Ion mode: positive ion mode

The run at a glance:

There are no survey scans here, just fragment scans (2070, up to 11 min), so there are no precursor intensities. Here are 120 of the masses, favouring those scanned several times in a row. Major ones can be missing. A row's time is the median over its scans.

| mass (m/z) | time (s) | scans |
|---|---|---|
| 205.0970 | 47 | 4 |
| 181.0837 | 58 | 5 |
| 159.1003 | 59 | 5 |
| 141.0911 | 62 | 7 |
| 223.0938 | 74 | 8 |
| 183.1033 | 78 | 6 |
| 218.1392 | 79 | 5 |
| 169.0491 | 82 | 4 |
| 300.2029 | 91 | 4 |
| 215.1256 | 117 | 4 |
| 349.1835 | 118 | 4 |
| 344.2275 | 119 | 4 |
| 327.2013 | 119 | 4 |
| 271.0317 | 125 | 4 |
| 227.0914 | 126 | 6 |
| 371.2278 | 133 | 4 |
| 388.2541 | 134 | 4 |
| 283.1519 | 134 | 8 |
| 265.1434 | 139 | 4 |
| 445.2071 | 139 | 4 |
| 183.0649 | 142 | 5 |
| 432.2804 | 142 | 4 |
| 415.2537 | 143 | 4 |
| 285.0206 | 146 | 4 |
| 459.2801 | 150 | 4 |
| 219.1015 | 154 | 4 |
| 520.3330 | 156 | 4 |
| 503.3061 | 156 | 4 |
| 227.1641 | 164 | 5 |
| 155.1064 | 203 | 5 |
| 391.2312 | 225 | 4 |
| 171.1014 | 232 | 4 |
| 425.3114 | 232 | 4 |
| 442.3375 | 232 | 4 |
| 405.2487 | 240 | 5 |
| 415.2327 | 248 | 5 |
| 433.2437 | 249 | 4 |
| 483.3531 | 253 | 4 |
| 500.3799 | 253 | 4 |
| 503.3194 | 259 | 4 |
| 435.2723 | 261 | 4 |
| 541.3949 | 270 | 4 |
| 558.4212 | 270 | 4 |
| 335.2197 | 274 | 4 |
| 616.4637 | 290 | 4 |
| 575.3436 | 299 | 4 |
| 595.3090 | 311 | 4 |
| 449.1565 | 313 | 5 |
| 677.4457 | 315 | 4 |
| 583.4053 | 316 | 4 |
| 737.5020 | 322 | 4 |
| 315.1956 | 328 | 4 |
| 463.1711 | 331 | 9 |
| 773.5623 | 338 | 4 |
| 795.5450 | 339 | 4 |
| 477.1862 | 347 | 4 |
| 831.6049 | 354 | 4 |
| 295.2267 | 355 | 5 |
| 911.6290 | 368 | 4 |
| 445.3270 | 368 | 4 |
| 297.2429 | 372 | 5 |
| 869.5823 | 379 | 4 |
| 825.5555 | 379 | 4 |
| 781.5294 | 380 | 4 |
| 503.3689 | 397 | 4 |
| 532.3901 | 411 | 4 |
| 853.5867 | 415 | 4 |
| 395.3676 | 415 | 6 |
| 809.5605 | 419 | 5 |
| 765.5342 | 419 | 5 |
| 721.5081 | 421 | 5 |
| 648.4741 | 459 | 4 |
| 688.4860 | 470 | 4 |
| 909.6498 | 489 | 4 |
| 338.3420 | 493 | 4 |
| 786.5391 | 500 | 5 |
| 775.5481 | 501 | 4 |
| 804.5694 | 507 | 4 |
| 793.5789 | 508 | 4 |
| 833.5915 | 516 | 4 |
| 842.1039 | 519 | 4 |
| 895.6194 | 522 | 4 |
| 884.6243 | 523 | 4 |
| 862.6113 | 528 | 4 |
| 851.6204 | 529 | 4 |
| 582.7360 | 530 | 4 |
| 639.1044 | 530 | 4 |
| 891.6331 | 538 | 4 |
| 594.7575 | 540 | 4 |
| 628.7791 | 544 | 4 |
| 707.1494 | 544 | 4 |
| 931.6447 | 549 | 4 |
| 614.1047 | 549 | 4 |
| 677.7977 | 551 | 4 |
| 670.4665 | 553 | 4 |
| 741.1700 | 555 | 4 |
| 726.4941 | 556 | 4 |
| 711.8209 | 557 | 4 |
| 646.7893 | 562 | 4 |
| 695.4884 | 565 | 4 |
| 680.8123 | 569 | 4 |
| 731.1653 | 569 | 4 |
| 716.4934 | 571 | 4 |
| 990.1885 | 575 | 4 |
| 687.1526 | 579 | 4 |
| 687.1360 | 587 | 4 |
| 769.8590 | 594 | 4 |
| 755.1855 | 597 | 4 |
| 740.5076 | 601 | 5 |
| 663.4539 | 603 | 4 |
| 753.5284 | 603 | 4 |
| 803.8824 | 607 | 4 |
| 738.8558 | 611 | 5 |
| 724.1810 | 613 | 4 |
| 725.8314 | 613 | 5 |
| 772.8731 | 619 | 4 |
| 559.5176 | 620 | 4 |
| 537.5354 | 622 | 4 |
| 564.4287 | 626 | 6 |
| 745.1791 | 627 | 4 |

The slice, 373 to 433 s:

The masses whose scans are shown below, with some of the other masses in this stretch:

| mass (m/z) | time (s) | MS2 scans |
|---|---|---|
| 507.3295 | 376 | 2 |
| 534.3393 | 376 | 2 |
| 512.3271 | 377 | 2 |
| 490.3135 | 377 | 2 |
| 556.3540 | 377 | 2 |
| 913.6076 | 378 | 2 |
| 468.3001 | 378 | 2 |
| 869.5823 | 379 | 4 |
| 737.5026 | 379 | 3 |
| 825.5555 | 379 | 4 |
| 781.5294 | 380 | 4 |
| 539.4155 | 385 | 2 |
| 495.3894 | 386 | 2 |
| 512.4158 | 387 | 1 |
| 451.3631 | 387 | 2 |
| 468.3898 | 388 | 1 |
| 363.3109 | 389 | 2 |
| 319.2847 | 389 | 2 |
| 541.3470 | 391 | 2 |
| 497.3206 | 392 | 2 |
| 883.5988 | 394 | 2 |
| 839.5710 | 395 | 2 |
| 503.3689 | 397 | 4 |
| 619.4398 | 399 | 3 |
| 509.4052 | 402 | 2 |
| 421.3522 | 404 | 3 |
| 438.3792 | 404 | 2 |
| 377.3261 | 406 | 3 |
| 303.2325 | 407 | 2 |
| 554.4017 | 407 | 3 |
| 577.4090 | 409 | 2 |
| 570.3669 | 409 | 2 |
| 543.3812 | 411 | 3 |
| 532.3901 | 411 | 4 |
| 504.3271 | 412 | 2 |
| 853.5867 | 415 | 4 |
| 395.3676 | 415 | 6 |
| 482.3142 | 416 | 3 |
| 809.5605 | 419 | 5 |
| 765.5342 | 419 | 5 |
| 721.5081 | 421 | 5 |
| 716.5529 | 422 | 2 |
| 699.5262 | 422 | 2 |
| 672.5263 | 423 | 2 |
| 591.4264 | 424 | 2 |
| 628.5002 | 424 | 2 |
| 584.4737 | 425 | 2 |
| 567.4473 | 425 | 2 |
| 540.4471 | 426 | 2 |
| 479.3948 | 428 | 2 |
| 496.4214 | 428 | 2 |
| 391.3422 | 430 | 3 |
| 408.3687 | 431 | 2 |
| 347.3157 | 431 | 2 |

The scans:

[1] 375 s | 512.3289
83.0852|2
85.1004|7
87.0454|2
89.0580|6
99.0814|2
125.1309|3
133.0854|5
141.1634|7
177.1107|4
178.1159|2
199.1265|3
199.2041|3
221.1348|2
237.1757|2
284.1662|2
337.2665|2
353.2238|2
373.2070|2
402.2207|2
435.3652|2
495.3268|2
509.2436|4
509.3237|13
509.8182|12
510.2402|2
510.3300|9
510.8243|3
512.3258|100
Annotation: Small ions: 141.1634 C10H21+, 85.1004 C6H13+, 83.0852 C6H11+. No confident formula. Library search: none.

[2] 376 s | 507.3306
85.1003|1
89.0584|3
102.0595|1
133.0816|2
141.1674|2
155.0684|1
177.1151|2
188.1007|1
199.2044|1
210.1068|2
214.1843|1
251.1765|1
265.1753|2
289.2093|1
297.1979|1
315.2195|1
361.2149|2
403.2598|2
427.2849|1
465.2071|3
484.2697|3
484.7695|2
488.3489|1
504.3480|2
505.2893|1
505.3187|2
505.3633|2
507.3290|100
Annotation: Best ion formula, uncertain: C29H47O7+. This scan alone may not settle the call.

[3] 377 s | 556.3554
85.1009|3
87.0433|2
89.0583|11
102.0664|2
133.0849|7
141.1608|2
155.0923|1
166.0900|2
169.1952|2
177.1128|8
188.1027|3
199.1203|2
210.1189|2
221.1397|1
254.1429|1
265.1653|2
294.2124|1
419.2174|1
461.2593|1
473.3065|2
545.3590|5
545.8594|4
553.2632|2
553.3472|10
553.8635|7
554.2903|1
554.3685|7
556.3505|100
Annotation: Small ions: 169.1952 C12H25+, 155.0923 C6H11N4O+, 87.0433 C4H7O2+, 85.1009 C6H13+. No confident formula. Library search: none.

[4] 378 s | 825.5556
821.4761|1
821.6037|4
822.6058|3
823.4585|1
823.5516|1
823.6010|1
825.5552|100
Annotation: Best ion formula, uncertain: C40H82NaO15+. This ion alone may not settle the call.

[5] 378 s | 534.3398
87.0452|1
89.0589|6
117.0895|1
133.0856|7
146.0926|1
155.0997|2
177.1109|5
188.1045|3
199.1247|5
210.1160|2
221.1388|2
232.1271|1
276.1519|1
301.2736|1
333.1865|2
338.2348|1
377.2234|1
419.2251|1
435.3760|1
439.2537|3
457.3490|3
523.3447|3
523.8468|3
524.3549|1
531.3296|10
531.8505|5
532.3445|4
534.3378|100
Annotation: Small ions: 133.0856 C6H13O3+, 89.0589 C4H9O2+. Often a marker: 133.0856 (polyethylene glycol unit), 89.0589 (polyethylene glycol unit); isomers are possible. No confident formula. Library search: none.

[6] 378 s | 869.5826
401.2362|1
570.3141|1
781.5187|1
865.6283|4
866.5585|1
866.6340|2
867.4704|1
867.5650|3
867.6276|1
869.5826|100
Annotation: Best ion formula, uncertain: C42H86NaO16+. This ion alone may not settle the call.

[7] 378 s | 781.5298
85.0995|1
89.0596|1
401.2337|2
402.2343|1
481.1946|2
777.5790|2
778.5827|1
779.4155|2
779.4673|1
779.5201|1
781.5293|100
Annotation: Best ion formula, uncertain: C38H78NaO14+. This ion alone may not settle the call.

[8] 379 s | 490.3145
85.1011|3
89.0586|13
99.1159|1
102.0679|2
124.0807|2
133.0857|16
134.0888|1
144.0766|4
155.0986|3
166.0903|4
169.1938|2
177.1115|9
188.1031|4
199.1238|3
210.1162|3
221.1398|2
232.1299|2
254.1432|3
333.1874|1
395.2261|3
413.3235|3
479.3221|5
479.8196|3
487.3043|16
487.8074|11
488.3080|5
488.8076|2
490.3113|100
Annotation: Small ions: 133.0857 C6H13O3+, 99.1159 C7H15+, 85.1011 C6H13+. Often a marker: 133.0857 (polyethylene glycol unit); isomers are possible. No confident formula. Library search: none.

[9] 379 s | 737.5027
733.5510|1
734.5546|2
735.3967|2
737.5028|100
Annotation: Best ion formula, uncertain: C36H74NaO13+. This scan alone may not settle the call.

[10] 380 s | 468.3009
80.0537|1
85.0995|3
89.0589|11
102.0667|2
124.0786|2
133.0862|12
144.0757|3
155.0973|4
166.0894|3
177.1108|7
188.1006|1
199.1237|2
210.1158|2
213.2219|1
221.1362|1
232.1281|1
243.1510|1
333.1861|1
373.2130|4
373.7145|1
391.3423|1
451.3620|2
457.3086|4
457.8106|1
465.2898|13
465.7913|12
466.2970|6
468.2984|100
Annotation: Small ions: 144.0757 C5H10N3O2+, 133.0862 C6H13O3+, 89.0589 C4H9O2+. Often a marker: 133.0862 (polyethylene glycol unit), 89.0589 (polyethylene glycol unit); isomers are possible. No confident formula. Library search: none.

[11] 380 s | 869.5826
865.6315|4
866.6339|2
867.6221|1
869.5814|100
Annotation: Best ion formula, uncertain: C42H86NaO16+. This ion alone may not settle the call.

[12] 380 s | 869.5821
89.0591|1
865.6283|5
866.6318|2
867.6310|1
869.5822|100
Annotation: Best ion formula, uncertain: C42H86NaO16+. This ion alone may not settle the call.

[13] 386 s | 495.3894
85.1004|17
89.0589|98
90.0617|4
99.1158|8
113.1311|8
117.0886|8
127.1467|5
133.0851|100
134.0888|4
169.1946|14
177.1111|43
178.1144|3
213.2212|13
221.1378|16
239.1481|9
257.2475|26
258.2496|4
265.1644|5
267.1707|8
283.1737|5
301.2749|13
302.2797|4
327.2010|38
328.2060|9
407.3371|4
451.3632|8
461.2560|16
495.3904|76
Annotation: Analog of Laureth-5 (CCCCCCCCCCCCOCCOCCOCCOCCOCCO); mass difference +88.0524, +C4H8O2. (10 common, 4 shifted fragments) Ion C26H55O8+, neutral C26H54O8. The link is tentative.
Peak formulas, by exact mass: 85.1004 C6H13+; 89.0589 C4H9O2+; 99.1158 C7H15+; 133.0851 C6H13O3+; 169.1946 C12H25+; 177.1111 C8H17O4+; 221.1378 C10H21O5+; 239.1481 C10H23O6+; 257.2475 C16H33O2+; 265.1644 C12H25O6+; 283.1737 C12H27O7+; 327.2010 C14H31O8+; 407.3371 C22H47O6+ (C4H8O2 lost); 495.3904 C26H55O8+ (precursor)

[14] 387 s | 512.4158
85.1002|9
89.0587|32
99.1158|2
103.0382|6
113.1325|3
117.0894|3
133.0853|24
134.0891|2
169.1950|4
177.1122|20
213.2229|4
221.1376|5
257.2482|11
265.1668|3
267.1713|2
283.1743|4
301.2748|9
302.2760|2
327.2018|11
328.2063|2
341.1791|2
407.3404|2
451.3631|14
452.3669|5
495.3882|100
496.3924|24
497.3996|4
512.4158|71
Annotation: [M+NH4]+ of C26H54O8; a weak lead is Dodecylheptaglycol, CCCCCCCCCCCCOCCOCCOCCOCCOCCOCCOCCO or something close to it. Confidence 0.69.
Peak formulas, by exact mass: 85.1002 C6H13+; 89.0587 C4H9O2+; 103.0382 C4H7O3+; 133.0853 C6H13O3+; 169.1950 C12H25+; 177.1122 C8H17O4+; 221.1376 C10H21O5+; 283.1743 C12H27O7+; 327.2018 C14H31O8+; 451.3631 C24H51O7+ (C2H7NO lost); 495.3882 C26H55O8+ (NH3 lost); 512.4158 C26H58NO8+ (precursor)

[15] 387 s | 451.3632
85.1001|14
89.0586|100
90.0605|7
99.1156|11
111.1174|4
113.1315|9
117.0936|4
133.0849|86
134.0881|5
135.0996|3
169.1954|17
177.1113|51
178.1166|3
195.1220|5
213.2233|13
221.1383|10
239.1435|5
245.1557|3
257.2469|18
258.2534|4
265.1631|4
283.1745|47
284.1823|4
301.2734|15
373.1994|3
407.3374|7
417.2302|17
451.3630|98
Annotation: Likely formula C24H50O7 ([M+H]+, ion C24H51O7+). Confidence 0.99. Class: Organooxygen compounds.
Peak formulas, by exact mass: 85.1001 C6H13+; 99.1156 C7H15+; 111.1174 C8H15+; 113.1315 C8H17+; 169.1954 C12H25+; 195.1220 C8H19O5+; 257.2469 C16H33O2+; 265.1631 C12H25O6+; 283.1745 C12H27O7+; 301.2734 C18H37O3+; 407.3374 C22H47O6+ (C2H4O lost); 451.3630 C24H51O7+ (precursor)
Chance of each structure for C24H50O7 [M+H]+: Hexaethylene glycol monododecyl ether, CCCCCCCCCCCCOCCOCCOCCOCCOCCOCCO (46%); something else (54%)

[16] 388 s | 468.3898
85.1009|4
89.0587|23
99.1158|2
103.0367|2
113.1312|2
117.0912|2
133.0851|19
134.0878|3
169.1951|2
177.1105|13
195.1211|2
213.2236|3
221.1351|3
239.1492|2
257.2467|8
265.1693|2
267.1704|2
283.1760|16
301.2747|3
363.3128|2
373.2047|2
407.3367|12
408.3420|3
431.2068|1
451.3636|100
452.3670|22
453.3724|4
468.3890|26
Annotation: Comes out with scan 15, and the two masses fit one molecule, C24H50O7, as [M+H]+ there and [M+NH4]+ here. Likely Hexaethylene glycol monododecyl ether, CCCCCCCCCCCCOCCOCCOCCOCCOCCOCCO or a close isomer (C24H50O7, [M+NH4]+). Confidence 0.70.
Peak formulas, by exact mass: 85.1009 C6H13+; 257.2467 C16H33O2+; 407.3367 C22H47O6+ (C2H7NO lost); 451.3636 C24H51O7+ (NH3 lost); 468.3890 C24H54NO7+ (precursor)

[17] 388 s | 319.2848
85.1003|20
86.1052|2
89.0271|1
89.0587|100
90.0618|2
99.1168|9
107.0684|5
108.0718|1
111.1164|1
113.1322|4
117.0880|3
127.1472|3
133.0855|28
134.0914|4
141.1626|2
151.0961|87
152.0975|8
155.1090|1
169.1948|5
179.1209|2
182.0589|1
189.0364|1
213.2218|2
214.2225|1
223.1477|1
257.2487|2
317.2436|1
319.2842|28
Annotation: C18H38O4, [M+H]+: Triethylene Glycol Monododecyl Ether or an isomer (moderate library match). CCCCCCCCCCCCOCCOCCOCCO The spectrum does not place double bonds or branches.
Peak formulas, by exact mass: 85.1003 C6H13+; 99.1168 C7H15+; 111.1164 C8H15+; 113.1322 C8H17+; 151.0961 C6H15O4+; 319.2842 C18H39O4+ (precursor)

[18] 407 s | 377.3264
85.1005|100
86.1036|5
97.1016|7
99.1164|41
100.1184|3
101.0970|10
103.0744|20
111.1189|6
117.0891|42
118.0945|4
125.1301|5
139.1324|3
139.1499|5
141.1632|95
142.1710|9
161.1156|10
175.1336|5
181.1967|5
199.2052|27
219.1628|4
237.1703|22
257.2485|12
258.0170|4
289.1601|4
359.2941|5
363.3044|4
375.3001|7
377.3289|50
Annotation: Likely formula C21H44O5 ([M+H]+, ion C21H45O5+). Confidence 0.92.
Peak formulas, by exact mass: 85.1005 C6H13+; 97.1016 C7H13+; 99.1164 C7H15+; 103.0744 C5H11O2+; 141.1632 C10H21+; 199.2052 C13H27O+; 377.3289 C21H45O5+ (precursor)

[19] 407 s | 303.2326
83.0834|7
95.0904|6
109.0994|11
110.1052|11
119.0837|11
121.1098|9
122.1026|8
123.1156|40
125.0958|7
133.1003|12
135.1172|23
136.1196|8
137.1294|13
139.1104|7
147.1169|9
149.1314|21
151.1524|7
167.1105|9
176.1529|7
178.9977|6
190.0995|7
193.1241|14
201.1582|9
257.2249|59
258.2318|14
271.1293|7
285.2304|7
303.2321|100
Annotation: Ion formula C20H31O2+; adduct and structure open. Confidence 0.99.
Peak formulas, by exact mass: 123.1156 C9H15+; 125.0958 C8H13O+; 133.1003 C10H13+; 135.1172 C10H15+; 139.1104 C9H15O+; 147.1169 C11H15+; 149.1314 C11H17+; 257.2249 C19H29+ (CH2O2 lost); 303.2321 C20H31O2+ (precursor)

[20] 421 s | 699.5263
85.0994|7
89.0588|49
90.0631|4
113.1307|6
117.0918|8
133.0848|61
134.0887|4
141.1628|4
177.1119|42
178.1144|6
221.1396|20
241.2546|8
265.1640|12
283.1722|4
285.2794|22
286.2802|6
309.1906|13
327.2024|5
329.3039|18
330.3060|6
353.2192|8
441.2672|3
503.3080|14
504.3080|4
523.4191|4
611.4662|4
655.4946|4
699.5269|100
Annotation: Likely formula C36H74O12 ([M+H]+, ion C36H75O12+). Confidence 0.95. Class: Organooxygen compounds.
Peak formulas, by exact mass: 89.0588 C4H9O2+; 133.0848 C6H13O3+; 141.1628 C10H21+; 177.1119 C8H17O4+; 265.1640 C12H25O6+; 285.2794 C18H37O2+; 309.1906 C14H29O7+; 329.3039 C20H41O3+; 441.2672 C20H41O10+; 523.4191 C28H59O8+; 655.4946 C34H71O11+ (C2H4O lost); 699.5269 C36H75O12+ (precursor)
Chance of each structure for C36H74O12 [M+H]+: CCCCCCCCCCCCCCOCCOCCOCCOCCOCCOCCOCCOCCOCCOCCOCCO (47%); something else (53%)

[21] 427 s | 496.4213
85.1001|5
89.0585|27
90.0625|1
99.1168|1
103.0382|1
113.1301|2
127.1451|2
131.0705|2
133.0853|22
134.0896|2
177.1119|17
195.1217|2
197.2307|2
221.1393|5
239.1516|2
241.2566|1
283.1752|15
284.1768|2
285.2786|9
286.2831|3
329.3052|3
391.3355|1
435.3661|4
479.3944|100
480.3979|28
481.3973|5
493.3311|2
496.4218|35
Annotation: [M+NH4]+ of C26H54O7; a weak lead is 3,6,9,12,15,18-Hexaoxadotriacontan-1-ol, CCCCCCCCCCCCCCOCCOCCOCCOCCOCCOCCO or something close to it. Confidence 0.67.
Peak formulas, by exact mass: 85.1001 C6H13+; 283.1752 C12H27O7+; 479.3944 C26H55O7+ (NH3 lost); 496.4218 C26H58NO7+ (precursor)

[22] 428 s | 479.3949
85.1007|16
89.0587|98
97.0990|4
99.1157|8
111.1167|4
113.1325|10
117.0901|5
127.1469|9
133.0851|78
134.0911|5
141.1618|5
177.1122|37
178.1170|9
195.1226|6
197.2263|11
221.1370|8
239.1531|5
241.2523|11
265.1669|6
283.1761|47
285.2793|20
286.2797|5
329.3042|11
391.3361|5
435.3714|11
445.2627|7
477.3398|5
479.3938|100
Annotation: Comes out with scan 21, and together they fit one molecule, C26H54O7, as [M+NH4]+ there and [M+H]+ here. That would make the ion C26H55O7+.
Peak formulas, by exact mass: 85.1007 C6H13+; 99.1157 C7H15+; 111.1167 C8H15+; 113.1325 C8H17+; 117.0901 C6H13O2+; 127.1469 C9H19+; 195.1226 C8H19O5+; 197.2263 C14H29+; 241.2523 C16H33O+; 285.2793 C18H37O2+; 329.3042 C20H41O3+; 479.3938 C26H55O7+ (precursor)
Chance of each structure for C26H54O7 [M+H]+: 3,6,9,12,15,18-Hexaoxadotriacontan-1-ol, CCCCCCCCCCCCCCOCCOCCOCCOCCOCCOCCO (47%); something else (53%)

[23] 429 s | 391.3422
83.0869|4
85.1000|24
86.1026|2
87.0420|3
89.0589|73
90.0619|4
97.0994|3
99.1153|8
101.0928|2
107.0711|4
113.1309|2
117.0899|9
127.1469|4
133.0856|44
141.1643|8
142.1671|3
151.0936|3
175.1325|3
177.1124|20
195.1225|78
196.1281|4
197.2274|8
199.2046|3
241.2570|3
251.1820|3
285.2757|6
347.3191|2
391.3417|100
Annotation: Likely formula C22H46O5 ([M+H]+, ion C22H47O5+). Confidence 0.98.
Peak formulas, by exact mass: 85.1000 C6H13+; 117.0899 C6H13O2+; 127.1469 C9H19+; 141.1643 C10H21+; 195.1225 C8H19O5+; 391.3417 C22H47O5+ (precursor)
Chance of each structure for C22H46O5 [M+H]+: 2-[2-[2-(2-tetradecoxyethoxy)ethoxy]ethoxy]ethanol, CCCCCCCCCCCCCCOCCOCCOCCOCCO (48%); something else (52%)

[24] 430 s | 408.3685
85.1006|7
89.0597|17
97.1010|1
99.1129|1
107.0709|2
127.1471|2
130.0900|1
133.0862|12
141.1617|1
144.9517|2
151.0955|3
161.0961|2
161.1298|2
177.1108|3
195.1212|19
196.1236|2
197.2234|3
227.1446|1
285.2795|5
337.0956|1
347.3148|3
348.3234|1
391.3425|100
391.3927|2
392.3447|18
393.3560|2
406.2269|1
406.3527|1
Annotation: Comes out with scan 23, and together they fit one molecule, C22H46O5, as [M+H]+ there and [M+NH4]+ here. [M+NH4]+ of C22H46O5; a weak lead is 2-[2-[2-(2-tetradecoxyethoxy)ethoxy]ethoxy]ethanol, CCCCCCCCCCCCCCOCCOCCOCCOCCO or something close to it. Confidence 0.62.
Peak formulas, by exact mass: 85.1006 C6H13+; 195.1212 C8H19O5+; 391.3425 C22H47O5+ (NH3 lost)

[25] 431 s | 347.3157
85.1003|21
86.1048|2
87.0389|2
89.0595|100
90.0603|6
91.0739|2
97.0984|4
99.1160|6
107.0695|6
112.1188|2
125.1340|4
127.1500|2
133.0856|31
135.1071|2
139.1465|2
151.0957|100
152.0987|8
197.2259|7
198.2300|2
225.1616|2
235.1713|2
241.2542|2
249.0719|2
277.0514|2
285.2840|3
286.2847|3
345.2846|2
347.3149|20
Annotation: Ion formula C20H43O4+; adduct and structure open. Confidence 1.00.
Peak formulas, by exact mass: 85.1003 C6H13+; 99.1160 C7H15+; 107.0695 C4H11O3+; 151.0957 C6H15O4+; 197.2259 C14H29+; 347.3149 C20H43O4+ (precursor)

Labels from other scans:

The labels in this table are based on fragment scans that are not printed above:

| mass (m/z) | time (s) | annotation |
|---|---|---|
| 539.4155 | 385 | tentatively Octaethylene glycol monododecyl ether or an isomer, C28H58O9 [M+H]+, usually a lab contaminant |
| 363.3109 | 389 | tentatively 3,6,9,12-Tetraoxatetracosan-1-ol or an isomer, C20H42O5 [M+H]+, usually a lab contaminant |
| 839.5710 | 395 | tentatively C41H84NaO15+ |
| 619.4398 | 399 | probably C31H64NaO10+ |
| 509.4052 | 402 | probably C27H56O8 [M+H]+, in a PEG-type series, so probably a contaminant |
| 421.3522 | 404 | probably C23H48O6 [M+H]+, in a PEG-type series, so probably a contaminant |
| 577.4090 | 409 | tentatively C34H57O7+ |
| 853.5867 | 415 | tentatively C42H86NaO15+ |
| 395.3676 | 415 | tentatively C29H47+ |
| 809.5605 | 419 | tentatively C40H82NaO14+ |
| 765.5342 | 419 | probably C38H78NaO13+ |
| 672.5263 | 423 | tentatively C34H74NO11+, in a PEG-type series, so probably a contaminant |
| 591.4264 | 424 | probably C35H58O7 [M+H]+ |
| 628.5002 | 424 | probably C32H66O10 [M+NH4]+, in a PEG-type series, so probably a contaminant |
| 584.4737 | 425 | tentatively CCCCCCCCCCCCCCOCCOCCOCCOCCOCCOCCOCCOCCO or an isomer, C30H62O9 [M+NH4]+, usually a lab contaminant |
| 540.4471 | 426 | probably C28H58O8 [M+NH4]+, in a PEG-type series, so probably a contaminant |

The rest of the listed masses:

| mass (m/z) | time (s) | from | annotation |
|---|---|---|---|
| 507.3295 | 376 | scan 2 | tentatively C29H47O7+ |
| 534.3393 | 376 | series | likely a PEG-type polymer or detergent, in a series 44.026 Da apart in neutral mass |
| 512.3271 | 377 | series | likely a PEG-type polymer or detergent, in a series 44.026 Da apart in neutral mass |
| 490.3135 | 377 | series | likely a PEG-type polymer or detergent, in a series 44.026 Da apart in neutral mass |
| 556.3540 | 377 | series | likely a PEG-type polymer or detergent, in a series 44.026 Da apart in neutral mass |
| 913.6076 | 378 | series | likely a PEG-type polymer or detergent, in a series 44.026 Da apart in neutral mass |
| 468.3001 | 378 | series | likely a PEG-type polymer or detergent, in a series 44.026 Da apart in neutral mass |
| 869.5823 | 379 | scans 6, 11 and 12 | tentatively C42H86NaO16+, in a PEG-type series, so probably a contaminant |
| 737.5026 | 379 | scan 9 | tentatively C36H74NaO13+, in a PEG-type series, so probably a contaminant |
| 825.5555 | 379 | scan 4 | tentatively C40H82NaO15+, in a PEG-type series, so probably a contaminant |
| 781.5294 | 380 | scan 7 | tentatively C38H78NaO14+, in a PEG-type series, so probably a contaminant |
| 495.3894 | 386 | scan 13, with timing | probably [M+H]+ of the molecule that gives 512.4158 (tentatively Dodecylheptaglycol or an isomer), usually a lab contaminant |
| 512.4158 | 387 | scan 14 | tentatively Dodecylheptaglycol or an isomer, C26H54O8 [M+NH4]+, usually a lab contaminant |
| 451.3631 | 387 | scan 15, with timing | probably [M+H]+ of the molecule that gives 468.3898 (likely Hexaethylene glycol monododecyl ether or an isomer), usually a lab contaminant |
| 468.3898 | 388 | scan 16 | likely Hexaethylene glycol monododecyl ether or an isomer, C24H50O7 [M+NH4]+, usually a lab contaminant |
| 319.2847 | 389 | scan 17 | tentatively Triethylene Glycol Monododecyl Ether or an isomer, C18H38O4 [M+H]+, usually a lab contaminant |
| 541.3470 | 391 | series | likely a PEG-type polymer or detergent, in a series 44.026 Da apart in neutral mass |
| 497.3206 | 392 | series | likely a PEG-type polymer or detergent, in a series 44.026 Da apart in neutral mass |
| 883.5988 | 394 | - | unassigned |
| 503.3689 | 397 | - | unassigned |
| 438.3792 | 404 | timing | probably [M+NH4]+ of the molecule that gives 421.3522 (C23H48O6), in a PEG-type series, so probably a contaminant |
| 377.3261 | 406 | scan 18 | probably C21H44O5 [M+H]+, in a PEG-type series, so probably a contaminant |
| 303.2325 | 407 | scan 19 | C20H31O2+ |
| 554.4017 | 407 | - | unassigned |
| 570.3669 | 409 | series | likely a PEG-type polymer or detergent, in a series 44.026 Da apart in neutral mass |
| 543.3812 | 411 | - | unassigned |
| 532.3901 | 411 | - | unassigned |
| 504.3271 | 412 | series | likely a PEG-type polymer or detergent, in a series 44.026 Da apart in neutral mass |
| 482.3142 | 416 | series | likely a PEG-type polymer or detergent, in a series 44.026 Da apart in neutral mass |
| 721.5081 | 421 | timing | probably [M+Na]+ of the molecule that gives 699.5262 (C36H74O12), in a PEG-type series, so probably a contaminant |
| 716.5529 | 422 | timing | probably [M+NH4]+ of the molecule that gives 699.5262 (C36H74O12), in a PEG-type series, so probably a contaminant |
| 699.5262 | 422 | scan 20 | probably C36H74O12 [M+H]+, in a PEG-type series, so probably a contaminant |
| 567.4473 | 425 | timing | probably [M+H]+ of the molecule that gives 584.4737 (tentatively CCCCCCCCCCCCCCOCCOCCOCCOCCOCCOCCOCCOCCO or an isomer), usually a lab contaminant |
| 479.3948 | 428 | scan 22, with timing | probably [M+H]+ of the molecule that gives 496.4214 (tentatively 3,6,9,12,15,18-Hexaoxadotriacontan-1-ol or an isomer), usually a lab contaminant |
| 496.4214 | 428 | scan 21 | tentatively 3,6,9,12,15,18-Hexaoxadotriacontan-1-ol or an isomer, C26H54O7 [M+NH4]+, usually a lab contaminant |
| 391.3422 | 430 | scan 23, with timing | probably [M+H]+ of the molecule that gives 408.3687 (C22H46O5), usually a lab contaminant |
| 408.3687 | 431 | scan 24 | tentatively 2-[2-[2-(2-tetradecoxyethoxy)ethoxy]ethoxy]ethanol or an isomer, C22H46O5 [M+NH4]+, usually a lab contaminant |
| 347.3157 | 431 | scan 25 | C20H43O4+, in a PEG-type series, so probably a contaminant |

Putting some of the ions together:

- At 387 s, 2 masses probably come from one molecule, tentatively Dodecylheptaglycol or an isomer (C26H54O8), usually a lab contaminant: 512.4158 [M+NH4]+ and 495.3894 [M+H]+.
- At 388 s, 2 masses probably come from one molecule, likely Hexaethylene glycol monododecyl ether or an isomer (C24H50O7), usually a lab contaminant: 468.3898 [M+NH4]+ and 451.3631 [M+H]+.
- At 404 s, 2 masses probably come from one molecule, C23H48O6, in a PEG-type series, so probably a contaminant: 421.3522 [M+H]+ and 438.3792 [M+NH4]+.
- At 422 s, 3 masses probably come from one molecule, C36H74O12, in a PEG-type series, so probably a contaminant: 699.5262 [M+H]+, 721.5081 [M+Na]+ and 716.5529 [M+NH4]+.
- At 425 s, 2 masses probably come from one molecule, tentatively CCCCCCCCCCCCCCOCCOCCOCCOCCOCCOCCOCCOCCO or an isomer (C30H62O9), usually a lab contaminant: 584.4737 [M+NH4]+ and 567.4473 [M+H]+.
- At 428 s, 2 masses probably come from one molecule, tentatively 3,6,9,12,15,18-Hexaoxadotriacontan-1-ol or an isomer (C26H54O7), usually a lab contaminant: 496.4214 [M+NH4]+ and 479.3948 [M+H]+.
- At 431 s, 2 masses probably come from one molecule, tentatively 2-[2-[2-(2-tetradecoxyethoxy)ethoxy]ethoxy]ethanol or an isomer (C22H46O5), usually a lab contaminant: 408.3687 [M+NH4]+ and 391.3422 [M+H]+.